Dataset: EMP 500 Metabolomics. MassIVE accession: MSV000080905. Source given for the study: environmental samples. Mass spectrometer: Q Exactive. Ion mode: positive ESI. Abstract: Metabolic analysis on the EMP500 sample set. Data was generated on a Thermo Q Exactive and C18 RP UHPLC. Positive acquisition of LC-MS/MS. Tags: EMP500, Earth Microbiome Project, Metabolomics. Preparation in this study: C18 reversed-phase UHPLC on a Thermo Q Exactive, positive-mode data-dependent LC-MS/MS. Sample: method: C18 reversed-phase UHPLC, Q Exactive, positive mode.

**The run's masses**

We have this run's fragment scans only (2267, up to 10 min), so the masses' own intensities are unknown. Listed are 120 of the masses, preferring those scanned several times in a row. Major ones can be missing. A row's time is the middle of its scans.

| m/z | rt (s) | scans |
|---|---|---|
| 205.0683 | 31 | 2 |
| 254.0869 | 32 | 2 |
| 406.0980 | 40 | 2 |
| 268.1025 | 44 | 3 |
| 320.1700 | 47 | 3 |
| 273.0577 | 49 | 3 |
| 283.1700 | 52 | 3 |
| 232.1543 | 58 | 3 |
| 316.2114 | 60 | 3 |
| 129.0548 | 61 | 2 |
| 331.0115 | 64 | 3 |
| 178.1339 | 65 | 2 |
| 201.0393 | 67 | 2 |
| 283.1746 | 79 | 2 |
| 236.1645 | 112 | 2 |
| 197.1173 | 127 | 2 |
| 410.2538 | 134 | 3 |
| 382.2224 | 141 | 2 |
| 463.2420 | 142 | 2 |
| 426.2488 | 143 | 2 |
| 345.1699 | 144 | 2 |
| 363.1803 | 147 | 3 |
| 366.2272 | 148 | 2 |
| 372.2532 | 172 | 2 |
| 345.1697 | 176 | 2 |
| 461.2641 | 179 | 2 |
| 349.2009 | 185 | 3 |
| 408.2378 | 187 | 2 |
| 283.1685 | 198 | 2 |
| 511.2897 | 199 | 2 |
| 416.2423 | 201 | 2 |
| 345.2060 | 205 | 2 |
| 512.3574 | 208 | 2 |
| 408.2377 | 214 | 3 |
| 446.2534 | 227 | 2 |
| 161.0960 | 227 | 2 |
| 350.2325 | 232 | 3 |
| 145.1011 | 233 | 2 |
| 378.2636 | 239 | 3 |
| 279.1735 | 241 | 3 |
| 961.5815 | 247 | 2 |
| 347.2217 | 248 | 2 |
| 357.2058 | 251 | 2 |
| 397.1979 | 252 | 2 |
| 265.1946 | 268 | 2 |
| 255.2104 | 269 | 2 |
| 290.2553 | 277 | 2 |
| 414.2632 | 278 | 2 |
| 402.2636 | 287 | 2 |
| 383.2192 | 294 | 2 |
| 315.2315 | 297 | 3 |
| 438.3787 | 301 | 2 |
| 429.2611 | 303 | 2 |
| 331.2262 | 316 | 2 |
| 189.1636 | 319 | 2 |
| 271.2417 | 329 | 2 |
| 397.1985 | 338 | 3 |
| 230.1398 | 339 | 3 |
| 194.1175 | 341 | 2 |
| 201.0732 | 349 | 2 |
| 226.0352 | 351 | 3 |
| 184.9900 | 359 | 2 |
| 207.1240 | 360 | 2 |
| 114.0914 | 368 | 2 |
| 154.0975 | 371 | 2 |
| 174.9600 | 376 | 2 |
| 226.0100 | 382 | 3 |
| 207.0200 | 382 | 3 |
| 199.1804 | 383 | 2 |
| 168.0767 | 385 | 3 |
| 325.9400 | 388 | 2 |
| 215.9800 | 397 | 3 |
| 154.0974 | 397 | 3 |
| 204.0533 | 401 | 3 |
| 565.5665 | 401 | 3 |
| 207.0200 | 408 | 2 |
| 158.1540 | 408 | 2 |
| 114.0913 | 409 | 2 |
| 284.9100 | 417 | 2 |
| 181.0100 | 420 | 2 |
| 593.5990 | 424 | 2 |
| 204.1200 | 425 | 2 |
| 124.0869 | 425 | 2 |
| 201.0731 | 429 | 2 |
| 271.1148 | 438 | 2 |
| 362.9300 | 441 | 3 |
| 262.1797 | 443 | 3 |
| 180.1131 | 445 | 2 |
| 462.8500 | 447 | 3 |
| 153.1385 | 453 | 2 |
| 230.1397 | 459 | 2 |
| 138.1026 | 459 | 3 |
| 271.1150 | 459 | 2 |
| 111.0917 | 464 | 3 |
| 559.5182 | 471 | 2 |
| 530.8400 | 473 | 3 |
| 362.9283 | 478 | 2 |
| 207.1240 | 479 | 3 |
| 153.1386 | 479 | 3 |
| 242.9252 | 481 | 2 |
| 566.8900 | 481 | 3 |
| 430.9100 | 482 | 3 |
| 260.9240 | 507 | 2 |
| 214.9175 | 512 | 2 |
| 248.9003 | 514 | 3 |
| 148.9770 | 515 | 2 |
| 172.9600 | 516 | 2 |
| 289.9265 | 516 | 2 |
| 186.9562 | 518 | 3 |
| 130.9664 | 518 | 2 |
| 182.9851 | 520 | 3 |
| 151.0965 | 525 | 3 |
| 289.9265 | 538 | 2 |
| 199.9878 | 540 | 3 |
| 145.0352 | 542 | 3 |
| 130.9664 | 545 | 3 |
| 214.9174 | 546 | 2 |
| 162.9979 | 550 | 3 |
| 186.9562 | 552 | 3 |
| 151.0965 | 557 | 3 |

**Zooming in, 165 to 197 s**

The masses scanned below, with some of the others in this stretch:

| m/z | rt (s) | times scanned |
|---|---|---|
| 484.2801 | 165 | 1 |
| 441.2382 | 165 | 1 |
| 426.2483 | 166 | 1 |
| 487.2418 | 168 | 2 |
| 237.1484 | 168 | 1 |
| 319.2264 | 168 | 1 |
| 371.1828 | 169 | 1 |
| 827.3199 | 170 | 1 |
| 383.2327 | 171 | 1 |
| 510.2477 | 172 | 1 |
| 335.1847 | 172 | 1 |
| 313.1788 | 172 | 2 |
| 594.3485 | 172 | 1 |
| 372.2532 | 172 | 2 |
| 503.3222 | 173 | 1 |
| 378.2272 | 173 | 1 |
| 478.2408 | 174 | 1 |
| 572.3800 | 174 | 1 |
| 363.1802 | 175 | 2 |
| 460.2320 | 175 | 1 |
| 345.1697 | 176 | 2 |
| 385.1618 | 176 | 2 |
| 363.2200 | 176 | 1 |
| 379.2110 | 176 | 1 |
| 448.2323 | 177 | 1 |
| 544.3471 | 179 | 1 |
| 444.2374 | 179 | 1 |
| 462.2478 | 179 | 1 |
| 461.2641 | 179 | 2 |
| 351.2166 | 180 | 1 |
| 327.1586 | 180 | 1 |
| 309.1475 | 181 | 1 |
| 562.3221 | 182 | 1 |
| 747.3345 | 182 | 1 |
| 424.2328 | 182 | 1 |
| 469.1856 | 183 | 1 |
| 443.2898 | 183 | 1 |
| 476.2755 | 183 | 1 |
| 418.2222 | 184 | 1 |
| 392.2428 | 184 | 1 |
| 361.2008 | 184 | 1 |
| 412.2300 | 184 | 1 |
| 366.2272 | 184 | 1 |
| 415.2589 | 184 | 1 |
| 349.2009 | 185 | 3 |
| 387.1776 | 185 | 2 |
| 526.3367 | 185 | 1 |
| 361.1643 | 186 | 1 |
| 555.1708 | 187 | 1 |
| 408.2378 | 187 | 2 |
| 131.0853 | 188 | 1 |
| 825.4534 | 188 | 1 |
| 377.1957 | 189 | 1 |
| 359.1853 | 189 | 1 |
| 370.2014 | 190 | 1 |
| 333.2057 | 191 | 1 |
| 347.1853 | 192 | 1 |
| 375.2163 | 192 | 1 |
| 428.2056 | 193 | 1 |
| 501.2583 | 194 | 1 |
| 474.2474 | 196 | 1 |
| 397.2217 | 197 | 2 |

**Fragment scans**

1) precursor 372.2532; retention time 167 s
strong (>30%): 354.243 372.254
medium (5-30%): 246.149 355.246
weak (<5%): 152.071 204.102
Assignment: Likely formula C23H33NO3 ([M+H]+, ion C23H34NO3+). Estimated probability 0.91.
Peaks: 152.071: C8H10NO2+; 204.102: C12H14NO2+; 246.149: C15H20NO2+; 354.243: C23H32NO2+; 372.254: C23H34NO3+ precursor

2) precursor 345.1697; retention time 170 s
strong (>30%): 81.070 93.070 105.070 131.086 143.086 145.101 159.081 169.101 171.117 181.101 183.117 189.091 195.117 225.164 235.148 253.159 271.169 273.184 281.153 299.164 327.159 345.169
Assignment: The ion is C20H25O5+. Estimated probability 1.00.
Peaks: 81.070: C6H9+; 93.070: C7H9+; 105.070: C8H9+; 131.086: C10H11+; 143.086: C11H11+; 145.101: C11H13+; 159.081: C11H11O+; 169.101: C13H13+; 171.117: C13H15+; 181.101: C14H13+; 183.117: C14H15+; 189.091: C12H13O2+; 195.117: C15H15+; 225.164: C17H21+; 235.148: C18H19+; 253.159: C18H21O+; 271.169: C18H23O2+; 273.184: C18H25O2+; 281.153: C19H21O2+; 299.164: C19H23O3+; 327.159: C20H23O4+; 345.169: C20H25O5+ precursor

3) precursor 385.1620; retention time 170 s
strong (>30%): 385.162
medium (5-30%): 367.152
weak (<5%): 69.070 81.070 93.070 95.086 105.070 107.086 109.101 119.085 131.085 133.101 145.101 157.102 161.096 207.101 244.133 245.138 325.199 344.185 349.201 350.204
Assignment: Likely formula C20H26O6 ([M+Na]+, ion C20H26NaO6+). Estimated probability 0.93.
Ranked candidates for C20H26O6 [M+Na]+: CC(C)C12OC1C1OC13C1(C)CCC4=C(COC4O)C1CC1OC13C2O 21%; C=C1C2CCC3C(C2)(C(=O)OC2CC4OC5OC(O)C(C4(C)C)C253)C1O 4%; not listed 75%
Peaks: 69.070: C5H9+; 81.070: C6H9+; 93.070: C7H9+; 95.086: C7H11+; 105.070: C8H9+; 107.086: C8H11+; 109.101: C8H13+; 119.085: C9H11+; 131.085: C10H11+; 133.101: C10H13+; 145.101: C11H13+; 157.102: C12H13+; 161.096: C11H13O+; 207.101: C12H15O3+; 245.138: C12H21O5+; 367.152: C20H24NaO5+; 385.162: C20H26NaO6+ precursor

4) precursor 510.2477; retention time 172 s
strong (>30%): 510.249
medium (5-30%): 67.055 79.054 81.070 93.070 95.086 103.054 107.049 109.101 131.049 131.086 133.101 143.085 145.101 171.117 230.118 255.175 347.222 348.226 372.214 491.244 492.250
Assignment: Low-mass fragments fit 171.117 C13H15+, 145.101 C11H13+, 143.085 C11H11+, 133.101 C10H13+, 131.086 C10H11+, 109.101 C8H13+, 103.054 C8H7+, 95.086 C7H11+, 93.070 C7H9+, 81.070 C6H9+, 79.054 C6H7+, 67.055 C5H7+. No confident formula. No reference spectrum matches.

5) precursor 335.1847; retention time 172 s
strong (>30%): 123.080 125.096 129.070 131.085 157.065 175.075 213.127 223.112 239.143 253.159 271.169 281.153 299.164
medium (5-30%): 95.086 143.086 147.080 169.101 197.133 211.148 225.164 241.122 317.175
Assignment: The ion is C19H27O5+. Estimated probability 1.00.
Peaks: 95.086: C7H11+; 123.080: C8H11O+; 125.096: C8H13O+; 129.070: C10H9+; 131.085: C10H11+; 143.086: C11H11+; 147.080: C10H11O+; 157.065: C11H9O+; 169.101: C13H13+; 175.075: C11H11O2+; 197.133: C15H17+; 211.148: C16H19+; 213.127: C15H17O+; 223.112: C16H15O+; 225.164: C17H21+; 239.143: C17H19O+; 241.122: C16H17O2+; 253.159: C18H21O+; 271.169: C18H23O2+; 281.153: C19H21O2+; 299.164: C19H23O3+; 317.175: C19H25O4+

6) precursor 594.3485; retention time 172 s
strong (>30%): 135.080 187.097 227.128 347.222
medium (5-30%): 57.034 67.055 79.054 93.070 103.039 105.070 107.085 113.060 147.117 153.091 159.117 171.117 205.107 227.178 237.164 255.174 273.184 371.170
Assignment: Best ion formula, uncertain: C28H52NO12+. A better scan would help confirm this. Estimated probability 0.57.
Peaks: 57.034: C3H5O+; 67.055: C5H7+; 79.054: C6H7+; 93.070: C7H9+; 103.039: C4H7O3+; 105.070: C8H9+; 107.085: C8H11+; 113.060: C6H9O2+; 135.080: C9H11O+; 147.117: C11H15+; 153.091: C9H13O2+; 159.117: C12H15+; 171.117: C13H15+; 187.097: C9H15O4+; 205.107: C9H17O5+; 227.128: C12H19O4+; 237.164: C18H21+; 255.174: C18H23O+; 273.184: C18H25O2+

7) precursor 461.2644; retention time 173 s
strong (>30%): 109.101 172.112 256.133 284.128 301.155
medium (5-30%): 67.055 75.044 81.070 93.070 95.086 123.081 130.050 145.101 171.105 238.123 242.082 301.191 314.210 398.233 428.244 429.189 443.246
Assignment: Low-mass fragments fit 172.112 C12H14N+, 145.101 C11H13+, 130.050 C5H8NO3+, 109.101 C8H13+, 95.086 C7H11+, 93.070 C7H9+, 81.070 C6H9+, 75.044 C3H7O2+, 67.055 C5H7+. Candidate ion formulas, none certain: C25H37N2O6+ 0.22. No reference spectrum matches.

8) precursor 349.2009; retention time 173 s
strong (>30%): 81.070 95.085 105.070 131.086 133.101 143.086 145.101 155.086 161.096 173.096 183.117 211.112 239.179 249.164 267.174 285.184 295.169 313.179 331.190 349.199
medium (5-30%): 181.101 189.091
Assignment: Likely formula C20H28O5 ([M+H]+, ion C20H29O5+). Estimated probability 0.73.
Peaks: 81.070: C6H9+; 95.085: C7H11+; 105.070: C8H9+; 131.086: C10H11+; 133.101: C10H13+; 143.086: C11H11+; 145.101: C11H13+; 155.086: C12H11+; 161.096: C11H13O+; 173.096: C12H13O+; 181.101: C14H13+; 183.117: C14H15+; 189.091: C12H13O2+; 239.179: C18H23+; 249.164: C19H21+; 267.174: C19H23O+; 285.184: C19H25O2+; 295.169: C20H23O2+; 313.179: C20H25O3+; 331.190: C20H27O4+; 349.199: C20H29O5+ precursor

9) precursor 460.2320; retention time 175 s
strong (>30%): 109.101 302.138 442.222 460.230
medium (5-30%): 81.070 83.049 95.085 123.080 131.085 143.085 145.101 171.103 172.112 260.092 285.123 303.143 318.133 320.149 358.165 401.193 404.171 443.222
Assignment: Best ion formula, uncertain: C25H34NO7+. Estimated probability 0.78.
Peaks: 81.070: C6H9+; 83.049: C5H7O+; 95.085: C7H11+; 109.101: C8H13+; 123.080: C8H11O+; 131.085: C10H11+; 143.085: C11H11+; 145.101: C11H13+; 172.112: C12H14N+; 260.092: C14H14NO4+; 302.138: C17H20NO4+; 318.133: C17H20NO5+; 320.149: C17H22NO5+; 358.165: C20H24NO5+; 404.171: C21H26NO7+; 442.222: C25H32NO6+; 460.230: C25H34NO7+ precursor

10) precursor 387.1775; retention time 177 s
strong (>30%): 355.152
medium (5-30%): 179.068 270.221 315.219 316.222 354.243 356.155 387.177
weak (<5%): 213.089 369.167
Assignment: Likely formula C20H28O6 ([M+Na]+, ion C20H28NaO6+). Estimated probability 0.79.
Peaks: 179.068: C8H12NaO3+; 213.089: C12H14NaO2+; 355.152: C19H24NaO5+; 369.167: C20H26NaO5+; 387.177: C20H28NaO6+ precursor

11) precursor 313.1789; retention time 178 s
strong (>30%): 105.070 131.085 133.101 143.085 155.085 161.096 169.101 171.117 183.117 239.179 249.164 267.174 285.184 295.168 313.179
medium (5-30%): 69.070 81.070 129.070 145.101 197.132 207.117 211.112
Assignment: The ion is C20H25O3+. Estimated probability 0.99.
Peaks: 69.070: C5H9+; 81.070: C6H9+; 105.070: C8H9+; 129.070: C10H9+; 131.085: C10H11+; 133.101: C10H13+; 143.085: C11H11+; 145.101: C11H13+; 155.085: C12H11+; 161.096: C11H13O+; 169.101: C13H13+; 171.117: C13H15+; 183.117: C14H15+; 197.132: C15H17+; 207.117: C16H15+; 211.112: C15H15O+; 239.179: C18H23+; 249.164: C19H21+; 267.174: C19H23O+; 285.184: C19H25O2+; 295.168: C20H23O2+; 313.179: C20H25O3+ precursor

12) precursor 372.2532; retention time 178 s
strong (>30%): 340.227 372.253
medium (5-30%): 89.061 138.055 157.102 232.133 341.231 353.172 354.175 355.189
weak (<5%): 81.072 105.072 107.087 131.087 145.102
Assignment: Best ion formula, uncertain: C23H34NO3+. A better scan would help confirm this. Estimated probability 0.75.
Peaks: 138.055: C7H8NO2+; 145.102: C11H13+; 157.102: C12H13+; 232.133: C14H18NO2+; 340.227: C22H30NO2+; 372.253: C23H34NO3+ precursor

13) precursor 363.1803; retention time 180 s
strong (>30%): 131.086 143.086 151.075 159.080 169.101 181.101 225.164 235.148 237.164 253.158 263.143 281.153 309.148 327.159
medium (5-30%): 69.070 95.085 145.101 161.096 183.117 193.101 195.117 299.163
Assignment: Appears at about the same time as scan 3, and the two masses fit one molecule, C20H26O6, as [M+Na]+ there and [M+H]+ here. That would make the ion C20H27O6+.
Peaks: 69.070: C5H9+; 95.085: C7H11+; 131.086: C10H11+; 143.086: C11H11+; 145.101: C11H13+; 151.075: C9H11O2+; 159.080: C11H11O+; 161.096: C11H13O+; 169.101: C13H13+; 181.101: C14H13+; 183.117: C14H15+; 193.101: C15H13+; 195.117: C15H15+; 225.164: C17H21+; 235.148: C18H19+; 237.164: C18H21+; 253.158: C18H21O+; 263.143: C19H19O+; 281.153: C19H21O2+; 299.163: C19H23O3+; 309.148: C20H21O3+; 327.159: C20H23O4+

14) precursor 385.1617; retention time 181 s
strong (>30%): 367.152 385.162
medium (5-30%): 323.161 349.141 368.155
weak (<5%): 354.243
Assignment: Likely formula C20H26O6 ([M+Na]+, ion C20H26NaO6+). Estimated probability 0.96.
Peaks: 323.161: C19H24NaO3+; 367.152: C20H24NaO5+; 385.162: C20H26NaO6+ precursor

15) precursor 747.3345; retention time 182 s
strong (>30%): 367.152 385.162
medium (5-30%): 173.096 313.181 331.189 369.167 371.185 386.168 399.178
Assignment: Best ion formula, uncertain: C40H52NaO12+. Estimated probability 0.59.
Peaks: 173.096: C12H13O+; 313.181: C20H25O3+; 367.152: C20H24NaO5+; 369.167: C20H26NaO5+; 385.162: C20H26NaO6+

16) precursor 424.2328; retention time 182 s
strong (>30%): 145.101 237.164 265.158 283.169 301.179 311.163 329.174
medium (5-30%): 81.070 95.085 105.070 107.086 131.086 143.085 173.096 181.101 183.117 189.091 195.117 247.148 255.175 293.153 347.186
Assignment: Likely formula C22H30O7 ([M+NH4]+, ion C22H34NO7+). Estimated probability 1.00.
Peaks: 81.070: C6H9+; 95.085: C7H11+; 105.070: C8H9+; 107.086: C8H11+; 131.086: C10H11+; 143.085: C11H11+; 145.101: C11H13+; 173.096: C12H13O+; 181.101: C14H13+; 183.117: C14H15+; 189.091: C12H13O2+; 195.117: C15H15+; 247.148: C19H19+; 255.175: C18H23O+; 265.158: C19H21O+; 283.169: C19H23O2+; 293.153: C20H21O2+; 301.179: C19H25O3+; 311.163: C20H23O3+; 329.174: C20H25O4+; 347.186: C20H27O5+

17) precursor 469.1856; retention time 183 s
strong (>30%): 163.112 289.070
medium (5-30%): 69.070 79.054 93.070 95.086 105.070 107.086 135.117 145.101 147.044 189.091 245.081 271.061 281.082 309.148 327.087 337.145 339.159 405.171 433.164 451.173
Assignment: The ion is C26H29O8+. Estimated probability 0.91.
Peaks: 69.070: C5H9+; 79.054: C6H7+; 93.070: C7H9+; 95.086: C7H11+; 105.070: C8H9+; 107.086: C8H11+; 135.117: C10H15+; 145.101: C11H13+; 147.044: C9H7O2+; 163.112: C11H15O+; 189.091: C12H13O2+; 245.081: C14H13O4+; 271.061: C15H11O5+; 281.082: C17H13O4+; 289.070: C15H13O6+; 309.148: C20H21O3+; 327.087: C18H15O6+; 337.145: C21H21O4+; 339.159: C21H23O4+; 405.171: C25H25O5+; 433.164: C26H25O6+; 451.173: C26H27O7+

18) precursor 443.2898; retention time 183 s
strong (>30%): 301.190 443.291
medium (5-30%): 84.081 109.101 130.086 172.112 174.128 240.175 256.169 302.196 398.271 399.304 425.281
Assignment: The ion is C26H39N2O4+. Estimated probability 1.00.
Peaks: 84.081: C5H10N+; 109.101: C8H13+; 130.086: C6H12NO2+; 172.112: C12H14N+; 174.128: C12H16N+; 240.175: C17H22N+; 256.169: C17H22NO+; 301.190: C18H25N2O2+; 398.271: C25H36NO3+; 425.281: C26H37N2O3+; 443.291: C26H39N2O4+ precursor

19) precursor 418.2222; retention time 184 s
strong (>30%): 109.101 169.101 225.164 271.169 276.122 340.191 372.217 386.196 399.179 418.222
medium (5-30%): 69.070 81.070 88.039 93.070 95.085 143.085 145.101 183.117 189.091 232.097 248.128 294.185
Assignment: The ion is C23H32NO6+. Estimated probability 0.97.
Peaks: 69.070: C5H9+; 81.070: C6H9+; 88.039: C3H6NO2+; 93.070: C7H9+; 95.085: C7H11+; 109.101: C8H13+; 143.085: C11H11+; 145.101: C11H13+; 169.101: C13H13+; 183.117: C14H15+; 189.091: C12H13O2+; 225.164: C17H21+; 232.097: C13H14NO3+; 248.128: C14H18NO3+; 271.169: C18H23O2+; 276.122: C15H18NO4+; 294.185: C20H24NO+; 340.191: C21H26NO3+; 372.217: C22H30NO4+; 386.196: C22H28NO5+; 418.222: C23H32NO6+ precursor

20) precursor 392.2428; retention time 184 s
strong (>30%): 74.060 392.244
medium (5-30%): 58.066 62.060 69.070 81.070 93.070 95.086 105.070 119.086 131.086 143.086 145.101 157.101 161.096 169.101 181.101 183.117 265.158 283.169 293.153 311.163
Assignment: Likely formula C22H33NO5 ([M+H]+, ion C22H34NO5+). Estimated probability 0.79.
Peaks: 58.066: C3H8N+; 62.060: C2H8NO+; 69.070: C5H9+; 74.060: C3H8NO+; 81.070: C6H9+; 93.070: C7H9+; 95.086: C7H11+; 105.070: C8H9+; 119.086: C9H11+; 131.086: C10H11+; 143.086: C11H11+; 145.101: C11H13+; 157.101: C12H13+; 161.096: C11H13O+; 169.101: C13H13+; 181.101: C14H13+; 183.117: C14H15+; 265.158: C19H21O+; 283.169: C19H23O2+; 293.153: C20H21O2+; 311.163: C20H23O3+; 392.244: C22H34NO5+ precursor

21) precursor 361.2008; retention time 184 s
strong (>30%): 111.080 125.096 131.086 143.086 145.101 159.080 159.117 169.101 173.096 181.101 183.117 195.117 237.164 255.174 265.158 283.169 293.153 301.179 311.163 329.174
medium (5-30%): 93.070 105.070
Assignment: The ion is C21H29O5+. Estimated probability 1.00.
Peaks: 93.070: C7H9+; 105.070: C8H9+; 111.080: C7H11O+; 125.096: C8H13O+; 131.086: C10H11+; 143.086: C11H11+; 145.101: C11H13+; 159.080: C11H11O+; 159.117: C12H15+; 169.101: C13H13+; 173.096: C12H13O+; 181.101: C14H13+; 183.117: C14H15+; 195.117: C15H15+; 237.164: C18H21+; 255.174: C18H23O+; 265.158: C19H21O+; 283.169: C19H23O2+; 293.153: C20H21O2+; 301.179: C19H25O3+; 311.163: C20H23O3+; 329.174: C20H25O4+

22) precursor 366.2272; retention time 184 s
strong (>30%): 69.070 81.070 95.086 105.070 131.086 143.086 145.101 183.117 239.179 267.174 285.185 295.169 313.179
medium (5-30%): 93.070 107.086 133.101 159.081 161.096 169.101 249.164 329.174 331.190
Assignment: Appears at about the same time as scan 8, and together they fit one molecule, C20H28O5, as [M+H]+ there and [M+NH4]+ here. The ion is then C20H32NO5+.
Peaks: 69.070: C5H9+; 81.070: C6H9+; 93.070: C7H9+; 95.086: C7H11+; 105.070: C8H9+; 107.086: C8H11+; 131.086: C10H11+; 133.101: C10H13+; 143.086: C11H11+; 145.101: C11H13+; 159.081: C11H11O+; 161.096: C11H13O+; 169.101: C13H13+; 183.117: C14H15+; 239.179: C18H23+; 249.164: C19H21+; 267.174: C19H23O+; 285.185: C19H25O2+; 295.169: C20H23O2+; 313.179: C20H25O3+; 331.190: C20H27O4+

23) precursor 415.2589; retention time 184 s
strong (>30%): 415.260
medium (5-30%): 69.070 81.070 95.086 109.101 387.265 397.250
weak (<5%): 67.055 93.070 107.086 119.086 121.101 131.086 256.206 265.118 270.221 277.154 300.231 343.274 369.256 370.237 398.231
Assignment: Best ion formula, uncertain: C24H35N2O4+. Estimated probability 0.57.
Peaks: 67.055: C5H7+; 69.070: C5H9+; 81.070: C6H9+; 93.070: C7H9+; 95.086: C7H11+; 107.086: C8H11+; 109.101: C8H13+; 119.086: C9H11+; 121.101: C9H13+; 131.086: C10H11+; 256.206: C18H26N+; 265.118: C13H17N2O4+; 270.221: C19H28N+; 277.154: C15H21N2O3+; 300.231: C20H30NO+; 343.274: C22H35N2O+; 369.256: C23H33N2O2+; 370.237: C23H32NO3+; 387.265: C23H35N2O3+; 397.250: C24H33N2O3+; 398.231: C24H32NO4+; 415.260: C24H35N2O4+ precursor

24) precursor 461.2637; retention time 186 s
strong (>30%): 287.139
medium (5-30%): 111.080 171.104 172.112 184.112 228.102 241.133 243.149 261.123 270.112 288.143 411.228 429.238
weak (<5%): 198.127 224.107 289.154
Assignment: Likely formula C25H36N2O6 ([M+H]+, ion C25H37N2O6+). Estimated probability 0.95.
Peaks: 111.080: C7H11O+; 172.112: C12H14N+; 184.112: C13H14N+; 198.127: C14H16N+; 224.107: C15H14NO+; 228.102: C14H14NO2+; 241.133: C15H17N2O+; 243.149: C15H19N2O+; 261.123: C14H17N2O3+; 270.112: C16H16NO3+; 287.139: C16H19N2O3+; 289.154: C16H21N2O3+; 411.228: C24H31N2O4+; 429.238: C24H33N2O5+

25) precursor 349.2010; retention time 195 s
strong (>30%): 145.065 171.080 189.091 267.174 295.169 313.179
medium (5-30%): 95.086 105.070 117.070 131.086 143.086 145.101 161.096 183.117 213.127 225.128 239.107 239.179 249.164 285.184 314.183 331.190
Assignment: Likely formula C20H28O5 ([M+H]+, ion C20H29O5+). Estimated probability 0.93.
Peaks: 95.086: C7H11+; 105.070: C8H9+; 117.070: C9H9+; 131.086: C10H11+; 143.086: C11H11+; 145.065: C10H9O+; 145.101: C11H13+; 161.096: C11H13O+; 171.080: C12H11O+; 183.117: C14H15+; 189.091: C12H13O2+; 213.127: C15H17O+; 239.179: C18H23+; 249.164: C19H21+; 267.174: C19H23O+; 285.184: C19H25O2+; 295.169: C20H23O2+; 313.179: C20H25O3+; 331.190: C20H27O4+

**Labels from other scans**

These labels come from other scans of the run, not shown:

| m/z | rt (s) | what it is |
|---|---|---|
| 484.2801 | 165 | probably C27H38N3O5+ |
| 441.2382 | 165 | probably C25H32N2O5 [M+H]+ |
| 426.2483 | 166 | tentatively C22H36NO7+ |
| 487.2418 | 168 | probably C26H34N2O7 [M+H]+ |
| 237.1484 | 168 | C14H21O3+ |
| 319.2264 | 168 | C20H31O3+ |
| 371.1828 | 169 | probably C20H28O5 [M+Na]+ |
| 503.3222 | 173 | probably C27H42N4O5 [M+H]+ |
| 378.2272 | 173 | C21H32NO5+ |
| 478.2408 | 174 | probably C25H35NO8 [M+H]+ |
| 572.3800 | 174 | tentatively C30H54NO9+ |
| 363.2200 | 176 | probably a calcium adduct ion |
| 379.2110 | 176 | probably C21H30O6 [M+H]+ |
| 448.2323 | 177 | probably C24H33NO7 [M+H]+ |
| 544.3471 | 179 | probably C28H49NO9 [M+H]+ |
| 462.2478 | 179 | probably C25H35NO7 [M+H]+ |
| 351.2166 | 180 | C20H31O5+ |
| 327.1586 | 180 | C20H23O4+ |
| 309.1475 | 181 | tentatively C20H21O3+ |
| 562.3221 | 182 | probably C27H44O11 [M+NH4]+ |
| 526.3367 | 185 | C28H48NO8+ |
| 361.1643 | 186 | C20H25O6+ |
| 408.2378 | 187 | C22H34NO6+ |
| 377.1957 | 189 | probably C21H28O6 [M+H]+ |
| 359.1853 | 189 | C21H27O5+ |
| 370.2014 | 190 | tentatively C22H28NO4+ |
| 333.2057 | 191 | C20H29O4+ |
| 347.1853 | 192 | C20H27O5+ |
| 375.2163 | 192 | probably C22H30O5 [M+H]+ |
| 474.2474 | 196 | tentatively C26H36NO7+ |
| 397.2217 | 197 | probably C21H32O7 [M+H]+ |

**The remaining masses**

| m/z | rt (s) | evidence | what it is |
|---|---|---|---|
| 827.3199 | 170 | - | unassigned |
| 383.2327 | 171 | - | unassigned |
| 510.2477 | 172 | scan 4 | unassigned |
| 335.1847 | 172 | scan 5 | C19H27O5+ |
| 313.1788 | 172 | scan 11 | C20H25O3+ |
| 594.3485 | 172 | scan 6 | tentatively C28H52NO12+ |
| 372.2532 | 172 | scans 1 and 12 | probably C23H33NO3 [M+H]+ |
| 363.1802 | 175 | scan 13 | probably C20H26O6 [M+H]+ |
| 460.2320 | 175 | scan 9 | tentatively C25H34NO7+ |
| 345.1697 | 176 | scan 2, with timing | probably [M+H-H2O]+ of the molecule that gives 363.1802 (C20H26O6) |
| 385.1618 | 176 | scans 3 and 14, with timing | probably [M+Na]+ of the molecule that gives 363.1802 (C20H26O6) |
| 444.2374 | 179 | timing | probably [M+H-H2O]+ of the molecule that gives 462.2478 (C25H35NO7) |
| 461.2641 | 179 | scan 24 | probably C25H36N2O6 [M+H]+ |
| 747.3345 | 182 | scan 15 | tentatively C40H52NaO12+ |
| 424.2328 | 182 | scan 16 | probably C22H30O7 [M+NH4]+ |
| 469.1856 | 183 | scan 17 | C26H29O8+ |
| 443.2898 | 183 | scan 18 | C26H39N2O4+ |
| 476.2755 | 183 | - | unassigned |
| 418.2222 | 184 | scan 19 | C23H32NO6+ |
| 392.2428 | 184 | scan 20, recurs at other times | probably C22H33NO5 [M+H]+ (perhaps background, or a peak's tail) |
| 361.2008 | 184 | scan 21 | C21H29O5+ |
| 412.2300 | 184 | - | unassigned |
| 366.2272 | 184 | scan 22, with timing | probably [M+NH4]+ of the molecule that gives 349.2009 (C20H28O5) |
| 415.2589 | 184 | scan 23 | tentatively C24H35N2O4+ |
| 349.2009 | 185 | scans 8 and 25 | probably C20H28O5 [M+H]+ |
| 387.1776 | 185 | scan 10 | probably C20H28O6 [M+Na]+ |
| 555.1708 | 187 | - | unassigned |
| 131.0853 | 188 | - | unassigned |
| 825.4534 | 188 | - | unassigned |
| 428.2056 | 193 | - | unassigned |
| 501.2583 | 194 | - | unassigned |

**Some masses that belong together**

- At 175 s, 3 masses probably come from one molecule, C20H26O6: 363.1802 [M+H]+, 385.1618 [M+Na]+ and 345.1697 [M+H-H2O]+.
- At 179 s, 2 masses probably come from one molecule, C25H35NO7: 462.2478 [M+H]+ and 444.2374 [M+H-H2O]+.
- At 185 s, 2 masses probably come from one molecule, C20H28O5: 349.2009 [M+H]+ and 366.2272 [M+NH4]+.